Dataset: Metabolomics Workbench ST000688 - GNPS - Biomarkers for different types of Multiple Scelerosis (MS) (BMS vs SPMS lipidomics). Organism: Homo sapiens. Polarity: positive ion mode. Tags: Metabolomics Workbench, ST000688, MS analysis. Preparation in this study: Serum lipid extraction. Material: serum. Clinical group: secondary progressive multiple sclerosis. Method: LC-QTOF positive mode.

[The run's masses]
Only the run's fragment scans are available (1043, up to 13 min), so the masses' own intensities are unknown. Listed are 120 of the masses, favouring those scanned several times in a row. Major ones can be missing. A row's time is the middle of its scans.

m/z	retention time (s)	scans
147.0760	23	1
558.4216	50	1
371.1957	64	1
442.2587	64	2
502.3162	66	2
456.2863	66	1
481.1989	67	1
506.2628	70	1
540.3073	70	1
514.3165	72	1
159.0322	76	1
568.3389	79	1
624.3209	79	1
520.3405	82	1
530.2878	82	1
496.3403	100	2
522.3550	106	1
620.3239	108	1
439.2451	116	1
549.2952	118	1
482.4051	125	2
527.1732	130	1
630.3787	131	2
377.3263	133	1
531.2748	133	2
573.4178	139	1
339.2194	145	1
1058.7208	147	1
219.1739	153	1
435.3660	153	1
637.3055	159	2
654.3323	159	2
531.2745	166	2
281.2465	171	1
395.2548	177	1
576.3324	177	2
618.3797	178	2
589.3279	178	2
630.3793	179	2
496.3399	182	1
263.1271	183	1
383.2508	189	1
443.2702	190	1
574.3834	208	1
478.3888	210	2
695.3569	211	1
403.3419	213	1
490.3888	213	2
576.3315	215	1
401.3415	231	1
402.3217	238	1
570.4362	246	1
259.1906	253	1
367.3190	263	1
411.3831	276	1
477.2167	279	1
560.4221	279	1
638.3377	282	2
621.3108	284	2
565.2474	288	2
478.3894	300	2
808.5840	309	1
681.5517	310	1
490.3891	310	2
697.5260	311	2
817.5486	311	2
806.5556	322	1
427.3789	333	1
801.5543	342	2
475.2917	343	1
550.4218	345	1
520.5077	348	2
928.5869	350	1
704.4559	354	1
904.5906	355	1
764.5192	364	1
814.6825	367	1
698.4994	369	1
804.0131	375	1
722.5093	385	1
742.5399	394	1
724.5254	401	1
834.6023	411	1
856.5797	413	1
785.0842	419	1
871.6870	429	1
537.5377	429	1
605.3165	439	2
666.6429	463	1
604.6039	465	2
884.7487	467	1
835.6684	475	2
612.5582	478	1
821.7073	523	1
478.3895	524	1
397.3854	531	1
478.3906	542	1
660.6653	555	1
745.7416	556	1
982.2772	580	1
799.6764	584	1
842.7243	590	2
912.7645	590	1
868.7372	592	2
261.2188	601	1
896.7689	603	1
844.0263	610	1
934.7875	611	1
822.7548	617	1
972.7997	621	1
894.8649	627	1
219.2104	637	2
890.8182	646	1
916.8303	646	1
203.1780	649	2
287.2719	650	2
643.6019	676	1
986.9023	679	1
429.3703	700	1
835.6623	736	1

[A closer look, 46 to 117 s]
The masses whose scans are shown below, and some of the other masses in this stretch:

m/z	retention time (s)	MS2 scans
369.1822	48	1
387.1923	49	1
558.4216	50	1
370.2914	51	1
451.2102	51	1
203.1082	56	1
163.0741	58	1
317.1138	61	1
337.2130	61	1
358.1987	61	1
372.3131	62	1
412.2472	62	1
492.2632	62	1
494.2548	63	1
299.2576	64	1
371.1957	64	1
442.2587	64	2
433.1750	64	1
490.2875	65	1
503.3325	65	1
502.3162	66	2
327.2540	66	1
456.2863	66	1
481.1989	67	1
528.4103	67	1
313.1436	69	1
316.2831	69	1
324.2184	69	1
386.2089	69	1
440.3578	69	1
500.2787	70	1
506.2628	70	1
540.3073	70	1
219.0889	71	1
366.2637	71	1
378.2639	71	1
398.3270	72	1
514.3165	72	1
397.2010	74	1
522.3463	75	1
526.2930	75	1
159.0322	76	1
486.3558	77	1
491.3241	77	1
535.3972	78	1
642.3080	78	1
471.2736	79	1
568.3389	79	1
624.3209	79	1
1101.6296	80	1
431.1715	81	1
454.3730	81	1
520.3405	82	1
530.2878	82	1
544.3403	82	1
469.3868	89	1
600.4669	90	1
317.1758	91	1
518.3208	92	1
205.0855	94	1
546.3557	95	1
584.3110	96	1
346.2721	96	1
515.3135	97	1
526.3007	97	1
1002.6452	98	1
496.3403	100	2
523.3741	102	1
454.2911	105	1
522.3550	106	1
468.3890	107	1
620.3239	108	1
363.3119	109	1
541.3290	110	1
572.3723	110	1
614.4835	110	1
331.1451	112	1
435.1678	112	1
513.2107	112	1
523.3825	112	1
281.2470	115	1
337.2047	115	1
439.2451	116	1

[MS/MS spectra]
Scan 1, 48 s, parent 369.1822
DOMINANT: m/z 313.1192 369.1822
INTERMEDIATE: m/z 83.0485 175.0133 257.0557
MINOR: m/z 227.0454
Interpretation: Ion formula probably C21H25N2O4+.
Peak assignments:
  83.0485 C5H7O+
  227.0454 C12H7N2O3+
  257.0557 C13H9N2O4+
  313.1192 C17H17N2O4+ loss of C4H8
  369.1822 C21H25N2O4+ (precursor)

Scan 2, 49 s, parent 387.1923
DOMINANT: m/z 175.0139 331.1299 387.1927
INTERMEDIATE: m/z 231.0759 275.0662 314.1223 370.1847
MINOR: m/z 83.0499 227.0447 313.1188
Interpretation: Ion formula probably C21H27N2O5+. This scan alone may not settle the call.
Peak assignments:
  231.0759 C12H11N2O3+
  275.0662 C13H11N2O5+
  331.1299 C17H19N2O5+ loss of C4H8
  370.1847 C21H26N2O4+•
  387.1927 C21H27N2O5+ (precursor)

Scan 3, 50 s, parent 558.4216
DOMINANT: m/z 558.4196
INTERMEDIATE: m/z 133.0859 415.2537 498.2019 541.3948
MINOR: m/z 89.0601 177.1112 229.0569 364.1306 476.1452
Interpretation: Ion formula probably C27H60NO10+.
Peak assignments:
  89.0601 C4H9O2+
  133.0859 C6H13O3+
  177.1112 C8H17O4+
  415.2537 C18H39O10+
  541.3948 C27H57O10+ loss of NH3
  558.4196 C27H60NO10+ (precursor)

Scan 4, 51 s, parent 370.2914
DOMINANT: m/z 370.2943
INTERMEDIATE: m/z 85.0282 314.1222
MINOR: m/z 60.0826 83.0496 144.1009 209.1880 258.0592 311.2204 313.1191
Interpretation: The ion is C21H40NO4+.

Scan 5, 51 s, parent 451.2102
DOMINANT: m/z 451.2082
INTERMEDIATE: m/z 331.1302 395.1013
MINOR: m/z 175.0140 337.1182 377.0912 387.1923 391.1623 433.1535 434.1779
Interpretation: Ion formula probably C25H32NaO6+. Another ion of the same compound would help confirm this.

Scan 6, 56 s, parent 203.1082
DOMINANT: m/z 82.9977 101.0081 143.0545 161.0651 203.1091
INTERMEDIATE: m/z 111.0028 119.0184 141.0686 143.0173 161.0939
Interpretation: Ion formula probably C13H15O2+. This scan alone may not settle the call. Much of the strong signal is not assigned to this ion.

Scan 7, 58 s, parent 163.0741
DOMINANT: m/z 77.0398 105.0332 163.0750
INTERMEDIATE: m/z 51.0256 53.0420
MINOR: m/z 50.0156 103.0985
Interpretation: Ion formula probably C10H11O2+. Possibly formed in the source.
Peak assignments:
  105.0332 C7H5O+ loss of C3H6O
  163.0750 C10H11O2+ (precursor)

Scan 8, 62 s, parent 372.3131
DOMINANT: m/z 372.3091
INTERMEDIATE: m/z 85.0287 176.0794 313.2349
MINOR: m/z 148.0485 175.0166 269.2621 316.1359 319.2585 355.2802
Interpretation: Ion formula probably C21H42NO4+. Class: Fatty Acyls.
Peak assignments:
  85.0287 C4H5O2+
  313.2349 C18H33O4+ loss of C3H9N
  372.3091 C21H42NO4+ (precursor)

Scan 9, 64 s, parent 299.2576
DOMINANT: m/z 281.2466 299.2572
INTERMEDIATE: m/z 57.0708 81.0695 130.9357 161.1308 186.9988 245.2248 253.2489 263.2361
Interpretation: C18H35O3+; most likely C18H34O3 as [M+H]+. No structure assigned. Class: Fatty Acyls.
Possible structures for C18H34O3 [M+H]+ (probability):
  0.16 10-Oxooctadecanoic acid, CCCCCCCCC(=O)CCCCCCCCC(=O)O
  0.07 FA 18:1+1O, CCCCCCCCC1OC1CCCCCCCC(=O)O
  0.04 9-Oxooctadecanoic acid, CCCCCCCCCC(=O)CCCCCCCC(=O)O
  0.04 8-oxo-octadecanoic acid, CCCCCCCCCCC(=O)CCCCCCC(=O)O
  0.69 none of these
Peak assignments:
  57.0708 C4H9+
  81.0695 C6H9+
  161.1308 C12H17+
  245.2248 C18H29+ loss of 3 H2O
  263.2361 C18H31O+ loss of 2 H2O
  281.2466 C18H33O2+ loss of H2O
  299.2572 C18H35O3+ (precursor)

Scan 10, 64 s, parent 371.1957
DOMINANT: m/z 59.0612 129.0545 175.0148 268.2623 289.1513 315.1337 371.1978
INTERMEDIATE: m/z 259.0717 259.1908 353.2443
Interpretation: Precursor loses C4H8 to 315.1337. By mass alone: 59.0612 C2H7N2+. No confident formula. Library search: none.

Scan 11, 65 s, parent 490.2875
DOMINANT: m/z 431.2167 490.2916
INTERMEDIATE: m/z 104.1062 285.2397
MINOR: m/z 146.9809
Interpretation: Lipid LPC 14:0 (C22H46NO7P, [M+Na]+); chains and positions are not fixed.
Peak assignments:
  104.1062 C5H14NO+
  146.9809 C2H5NaO4P+
  285.2397 C17H33O3+
  431.2167 C19H37NaO7P+ loss of C3H9N
  490.2916 C22H46NNaO7P+ (precursor)

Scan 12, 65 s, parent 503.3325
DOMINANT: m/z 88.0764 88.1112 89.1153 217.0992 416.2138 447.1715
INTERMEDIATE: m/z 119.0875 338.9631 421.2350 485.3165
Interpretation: By mass alone: 88.1112 C5H14N+, 88.0764 C4H10NO+. No confident formula. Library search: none.

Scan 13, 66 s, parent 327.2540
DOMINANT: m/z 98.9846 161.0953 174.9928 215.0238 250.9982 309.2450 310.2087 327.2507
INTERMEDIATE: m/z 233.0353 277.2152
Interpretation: Ion formula probably C19H35O4+. The call may need more than this one scan.

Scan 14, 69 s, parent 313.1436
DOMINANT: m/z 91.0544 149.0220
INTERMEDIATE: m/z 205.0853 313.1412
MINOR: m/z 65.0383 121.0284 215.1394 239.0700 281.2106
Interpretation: The ion is C19H21O4+. Class: Benzene and substituted derivatives. Possibly formed in the source.
Peak assignments:
  91.0544 C7H7+
  149.0220 C8H5O3+
  205.0853 C12H13O3+
  313.1412 C19H21O4+ (precursor)

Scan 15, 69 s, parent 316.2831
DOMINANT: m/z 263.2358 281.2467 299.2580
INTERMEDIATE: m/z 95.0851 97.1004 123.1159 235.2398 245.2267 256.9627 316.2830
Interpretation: C18H38NO3+; most likely C18H34O3 as [M+NH4]+. No structure assigned. Class: Fatty Acyls.
Possible structures for C18H34O3 [M+NH4]+ (probability):
  0.19 10-Oxooctadecanoic acid, CCCCCCCCC(=O)CCCCCCCCC(=O)O
  0.13 FA 18:1+1O, CCCCCCCCC1OC1CCCCCCCC(=O)O
  0.10 9-Oxooctadecanoic acid, CCCCCCCCCC(=O)CCCCCCCC(=O)O
  0.03 8-oxo-octadecanoic acid, CCCCCCCCCCC(=O)CCCCCCC(=O)O
  0.03 12-Oxooctadecanoic acid, CCCCCCC(=O)CCCCCCCCCCC(=O)O
  0.52 none of these
Peak assignments:
  95.0851 C7H11+
  97.1004 C7H13+
  123.1159 C9H15+
  235.2398 C17H31+
  245.2267 C18H29+
  263.2358 C18H31O+ loss of 2 H2O + NH3
  281.2467 C18H33O2+ loss of H2O + NH3
  299.2580 C18H35O3+ loss of NH3
  316.2830 C18H38NO3+ (precursor)

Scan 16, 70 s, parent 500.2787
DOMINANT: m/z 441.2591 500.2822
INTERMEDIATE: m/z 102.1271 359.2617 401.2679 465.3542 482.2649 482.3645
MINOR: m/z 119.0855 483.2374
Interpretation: Precursor loses H2O to 482.2649. By mass alone: 119.0855 C9H11+, 102.1271 C6H16N+. No confident formula. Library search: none.

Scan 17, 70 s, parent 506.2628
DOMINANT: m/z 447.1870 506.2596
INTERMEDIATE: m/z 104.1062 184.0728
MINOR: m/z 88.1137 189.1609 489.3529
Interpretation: Probably LPC 14:0, C22H46NO7P, as [M+K]+.
Peak assignments:
  104.1062 C5H14NO+
  447.1870 C19H37KO7P+ loss of C3H9N
  506.2596 C22H46KNO7P+ (precursor)

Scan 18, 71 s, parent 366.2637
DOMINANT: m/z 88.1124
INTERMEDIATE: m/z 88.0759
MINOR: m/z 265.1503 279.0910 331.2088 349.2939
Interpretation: Ion formula probably C21H36NO4+.
Peak assignments:
  88.0759 C4H10NO+
  88.1124 C5H14N+

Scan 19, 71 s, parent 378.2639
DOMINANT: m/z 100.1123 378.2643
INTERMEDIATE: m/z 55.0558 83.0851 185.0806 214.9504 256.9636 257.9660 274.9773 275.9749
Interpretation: C22H36NO4+; most likely C22H35NO4 as [M+H]+. No structure assigned. Class: Benzene and substituted derivatives.
Peak assignments:
  83.0851 C6H11+
  100.1123 C6H14N+
  185.0806 C9H13O4+
  378.2643 C22H36NO4+ (precursor)

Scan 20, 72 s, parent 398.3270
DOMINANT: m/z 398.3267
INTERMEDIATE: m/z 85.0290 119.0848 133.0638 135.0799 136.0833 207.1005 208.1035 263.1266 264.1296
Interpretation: acylcarnitine; CAR 16:1; C23H43NO4; [M+H]+.
Peak assignments:
  85.0290 C4H5O2+
  119.0848 C9H11+
  133.0638 C9H9O+
  135.0799 C9H11O+
  207.1005 C12H15O3+
  398.3267 C23H44NO4+ (precursor)

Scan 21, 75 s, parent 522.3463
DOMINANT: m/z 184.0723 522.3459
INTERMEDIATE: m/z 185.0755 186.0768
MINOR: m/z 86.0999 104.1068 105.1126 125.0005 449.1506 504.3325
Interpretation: Probably LPC 18:2, C26H50NO7P, as [M+H]+. The selected precursor is its M+2 isotope peak.

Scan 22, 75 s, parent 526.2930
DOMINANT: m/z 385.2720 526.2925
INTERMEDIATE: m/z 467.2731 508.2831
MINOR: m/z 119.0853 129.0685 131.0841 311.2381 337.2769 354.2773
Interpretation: Fragments are those of a lysophosphatidylethanolamine. Mass fits LPE 22:6, C27H44NO7P, as [M+H]+.
Peak assignments:
  385.2720 C25H37O3+
  508.2831 C27H43NO6P+ loss of H2O
  526.2925 C27H45NO7P+ (precursor)

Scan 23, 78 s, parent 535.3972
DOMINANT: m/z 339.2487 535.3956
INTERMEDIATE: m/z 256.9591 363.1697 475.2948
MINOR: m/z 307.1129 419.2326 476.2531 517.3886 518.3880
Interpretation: Ion formula probably C30H56NaO6+. Another ion of the same compound would help confirm this.

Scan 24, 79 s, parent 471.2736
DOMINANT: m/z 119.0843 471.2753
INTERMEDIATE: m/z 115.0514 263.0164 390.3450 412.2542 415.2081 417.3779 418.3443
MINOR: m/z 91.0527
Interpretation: Ion formula probably C28H39O6+. Another ion of the same compound would help confirm this.
Peak assignments:
  119.0843 C9H11+
  415.2081 C24H31O6+ loss of C4H8
  471.2753 C28H39O6+ (precursor)

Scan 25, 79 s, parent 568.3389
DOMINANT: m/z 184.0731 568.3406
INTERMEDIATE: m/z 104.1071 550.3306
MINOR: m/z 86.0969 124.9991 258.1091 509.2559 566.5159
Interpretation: Level 3: LPC 22:6 | C30H50NO7P | [M+H]+. Double-bond position and branching are not determined.
Peak assignments:
  104.1071 C5H14NO+
  124.9991 C2H6O4P+
  184.0731 C5H15NO4P+
  550.3306 C30H49NO6P+ loss of H2O
  568.3406 C30H51NO7P+ (precursor)

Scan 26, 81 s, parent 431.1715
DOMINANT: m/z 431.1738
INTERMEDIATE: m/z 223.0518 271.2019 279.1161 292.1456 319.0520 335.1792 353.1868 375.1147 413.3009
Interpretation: No confident formula. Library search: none.

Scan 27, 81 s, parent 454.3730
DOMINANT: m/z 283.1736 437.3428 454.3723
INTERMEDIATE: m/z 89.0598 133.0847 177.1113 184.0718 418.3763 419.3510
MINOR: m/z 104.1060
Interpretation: Tentatively CCCCCCCCCCCOCCOCCOCCOCCOCCOCCO or a related isomer (C23H48O7, [M+NH4]+). Class: Organooxygen compounds.
Possible structures for C23H48O7 [M+NH4]+ (probability):
  0.39 CCCCCCCCCCCOCCOCCOCCOCCOCCOCCO
  0.03 CCCCCCCCCC(C)OCCOCCOCCOCCOCCOCCO (in silico)
  0.58 none of these
Peak assignments:
  89.0598 C4H9O2+
  133.0847 C6H13O3+
  177.1113 C8H17O4+
  283.1736 C12H27O7+
  437.3428 C23H49O7+ loss of NH3
  454.3723 C23H52NO7+ (precursor)

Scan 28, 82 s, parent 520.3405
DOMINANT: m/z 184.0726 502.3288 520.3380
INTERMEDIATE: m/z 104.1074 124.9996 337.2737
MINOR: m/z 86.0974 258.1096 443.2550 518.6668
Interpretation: Level 3: LPC 18:2 | C26H50NO7P | [M+H]+.
Peak assignments:
  86.0974 C5H12N+
  104.1074 C5H14NO+
  124.9996 C2H6O4P+
  184.0726 C5H15NO4P+
  258.1096 C8H21NO6P+
  337.2737 C21H37O3+
  502.3288 C26H49NO6P+ loss of H2O
  520.3380 C26H51NO7P+ (precursor)

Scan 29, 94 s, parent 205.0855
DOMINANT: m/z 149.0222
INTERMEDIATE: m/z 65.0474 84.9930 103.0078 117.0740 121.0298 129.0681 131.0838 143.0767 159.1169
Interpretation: C12H13O3+; most likely C12H12O3 as [M+H]+. No structure assigned. Class: Benzene and substituted derivatives.
Possible structures for C12H14O4 [M+H-H2O]+ (probability):
  0.14 Monobutyl phthalate, CCCCOC(=O)c1ccccc1C(=O)O
  0.86 none of these
Peak assignments:
  84.9930 C3HO3+
  149.0222 C8H5O3+ loss of C4H8

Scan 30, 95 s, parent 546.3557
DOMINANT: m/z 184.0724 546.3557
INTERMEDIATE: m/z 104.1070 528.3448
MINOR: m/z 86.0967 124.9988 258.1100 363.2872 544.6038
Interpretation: LPC 20:3, C28H52NO7P, [M+H]+; lysophosphatidylcholine by its class-specific fragments.
Peak assignments:
  104.1070 C5H14NO+
  124.9988 C2H6O4P+
  184.0724 C5H15NO4P+
  528.3448 C28H51NO6P+ loss of H2O
  546.3557 C28H53NO7P+ (precursor)

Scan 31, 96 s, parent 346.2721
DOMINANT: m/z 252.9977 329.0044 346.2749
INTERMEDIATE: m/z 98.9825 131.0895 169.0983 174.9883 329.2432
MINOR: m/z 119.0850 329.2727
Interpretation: Ion formula probably C22H36NO2+. This scan alone may not settle the call.

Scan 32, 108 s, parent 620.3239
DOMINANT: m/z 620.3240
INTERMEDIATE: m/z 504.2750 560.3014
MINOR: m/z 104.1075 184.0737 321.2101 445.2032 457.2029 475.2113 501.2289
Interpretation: Precursor loses C2H4O2 to 560.3014. By mass alone: 104.1075 C5H14NO+. Commonly read as 104.1075 (choline), though other structures fit. No confident formula. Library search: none.

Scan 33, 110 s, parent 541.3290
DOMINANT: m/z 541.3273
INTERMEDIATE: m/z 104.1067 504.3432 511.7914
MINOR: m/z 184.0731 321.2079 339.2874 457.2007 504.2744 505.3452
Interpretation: By mass alone: 104.1067 C5H14NO+. Commonly read as 104.1067 (choline), though other structures fit. No confident formula. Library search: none.

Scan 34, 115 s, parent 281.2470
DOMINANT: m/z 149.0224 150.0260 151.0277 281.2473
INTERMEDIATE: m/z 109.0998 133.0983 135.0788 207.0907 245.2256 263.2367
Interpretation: The ion is C18H33O2+. This scan alone may not settle the call. Much of the strong signal is not assigned to this ion.

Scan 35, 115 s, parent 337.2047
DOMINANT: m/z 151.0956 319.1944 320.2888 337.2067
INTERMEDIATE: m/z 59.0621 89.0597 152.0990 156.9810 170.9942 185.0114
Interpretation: Precursor loses H2O to 319.1944. By mass alone: 89.0597 C4H9O2+. Commonly read as 89.0597 (polyethylene glycol unit), though other structures fit. No confident formula. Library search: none.

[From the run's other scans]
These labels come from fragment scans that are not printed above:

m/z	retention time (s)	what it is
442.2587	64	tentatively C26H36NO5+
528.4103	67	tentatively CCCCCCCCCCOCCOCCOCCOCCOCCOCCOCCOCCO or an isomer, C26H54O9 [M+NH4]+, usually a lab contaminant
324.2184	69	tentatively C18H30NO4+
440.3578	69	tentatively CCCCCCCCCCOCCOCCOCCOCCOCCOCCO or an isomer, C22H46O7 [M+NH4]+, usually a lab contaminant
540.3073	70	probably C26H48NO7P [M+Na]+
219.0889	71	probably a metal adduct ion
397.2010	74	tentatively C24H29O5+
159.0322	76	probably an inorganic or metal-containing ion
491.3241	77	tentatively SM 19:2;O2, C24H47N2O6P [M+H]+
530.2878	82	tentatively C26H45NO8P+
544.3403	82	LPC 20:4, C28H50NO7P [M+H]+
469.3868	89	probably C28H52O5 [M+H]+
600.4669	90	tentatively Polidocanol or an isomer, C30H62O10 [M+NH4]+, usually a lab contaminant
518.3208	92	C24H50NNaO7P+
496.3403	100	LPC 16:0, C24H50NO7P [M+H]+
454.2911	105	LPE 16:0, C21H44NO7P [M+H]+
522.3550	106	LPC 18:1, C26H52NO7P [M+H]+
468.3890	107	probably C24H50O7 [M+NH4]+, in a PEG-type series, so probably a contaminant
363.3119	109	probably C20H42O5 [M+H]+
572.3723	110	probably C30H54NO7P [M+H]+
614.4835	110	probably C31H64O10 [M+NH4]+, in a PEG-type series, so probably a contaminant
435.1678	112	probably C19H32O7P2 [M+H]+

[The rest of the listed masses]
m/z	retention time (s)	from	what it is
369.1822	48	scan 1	tentatively C21H25N2O4+
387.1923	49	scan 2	tentatively C21H27N2O5+
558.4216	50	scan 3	tentatively C27H60NO10+
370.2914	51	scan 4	probably C21H40NO4+
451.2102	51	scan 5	tentatively C25H32NaO6+
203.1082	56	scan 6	tentatively C13H15O2+ (the spectrum may be mixed)
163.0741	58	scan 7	tentatively C10H11O2+
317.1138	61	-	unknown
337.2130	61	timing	probably [M+K]+ of the molecule that gives 299.2576 (C18H34O3)
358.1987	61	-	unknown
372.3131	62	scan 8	tentatively C21H42NO4+
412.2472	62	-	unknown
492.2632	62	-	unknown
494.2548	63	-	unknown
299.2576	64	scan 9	probably C18H34O3 [M+H]+
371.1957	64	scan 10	unknown
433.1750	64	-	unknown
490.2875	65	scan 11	LPC 14:0, C22H46NO7P [M+Na]+
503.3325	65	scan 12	unknown
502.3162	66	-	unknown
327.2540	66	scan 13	tentatively C19H35O4+
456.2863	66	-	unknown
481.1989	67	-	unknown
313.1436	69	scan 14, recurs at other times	C19H21O4+ (perhaps background, or a peak's tail)
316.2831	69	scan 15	probably C18H34O3 [M+NH4]+
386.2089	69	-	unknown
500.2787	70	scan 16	unknown
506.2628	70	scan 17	likely LPC 14:0, C22H46NO7P [M+K]+
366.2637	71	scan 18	tentatively C21H36NO4+
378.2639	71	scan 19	probably C22H35NO4 [M+H]+
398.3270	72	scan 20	CAR 16:1, C23H43NO4 [M+H]+
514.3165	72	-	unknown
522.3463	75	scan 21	perhaps an isotope peak of C26H51NO7P+
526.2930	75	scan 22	LPE 22:6, C27H44NO7P [M+H]+
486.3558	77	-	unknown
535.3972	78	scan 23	tentatively C30H56NaO6+
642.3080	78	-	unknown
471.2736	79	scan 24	tentatively C28H39O6+
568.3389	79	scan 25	LPC 22:6, C30H50NO7P [M+H]+
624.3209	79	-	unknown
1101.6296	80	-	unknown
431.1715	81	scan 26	unknown
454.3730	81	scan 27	tentatively CCCCCCCCCCCOCCOCCOCCOCCOCCOCCO or an isomer, C23H48O7 [M+NH4]+, usually a lab contaminant
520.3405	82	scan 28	LPC 18:2, C26H50NO7P [M+H]+
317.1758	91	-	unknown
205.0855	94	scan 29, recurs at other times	probably C12H12O3 [M+H]+ (perhaps background, or a peak's tail)
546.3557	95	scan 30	LPC 20:3, C28H52NO7P [M+H]+
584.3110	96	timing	probably [M+K]+ of the molecule that gives 546.3557 (LPC 20:3)
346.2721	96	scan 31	tentatively C22H36NO2+
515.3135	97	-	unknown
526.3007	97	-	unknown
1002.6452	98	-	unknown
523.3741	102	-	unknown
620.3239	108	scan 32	unknown
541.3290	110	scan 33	unknown
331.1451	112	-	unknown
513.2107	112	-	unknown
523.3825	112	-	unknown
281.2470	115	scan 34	probably C18H33O2+ (the spectrum may be mixed)
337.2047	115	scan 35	unknown
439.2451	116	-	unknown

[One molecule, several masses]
- At 64 s, 2 masses probably come from one molecule, C18H34O3: 299.2576 [M+H]+ and 337.2130 [M+K]+.
- At 95 s, 2 masses probably come from one molecule, LPC 20:3 (C28H52NO7P): 546.3557 [M+H]+ and 584.3110 [M+K]+.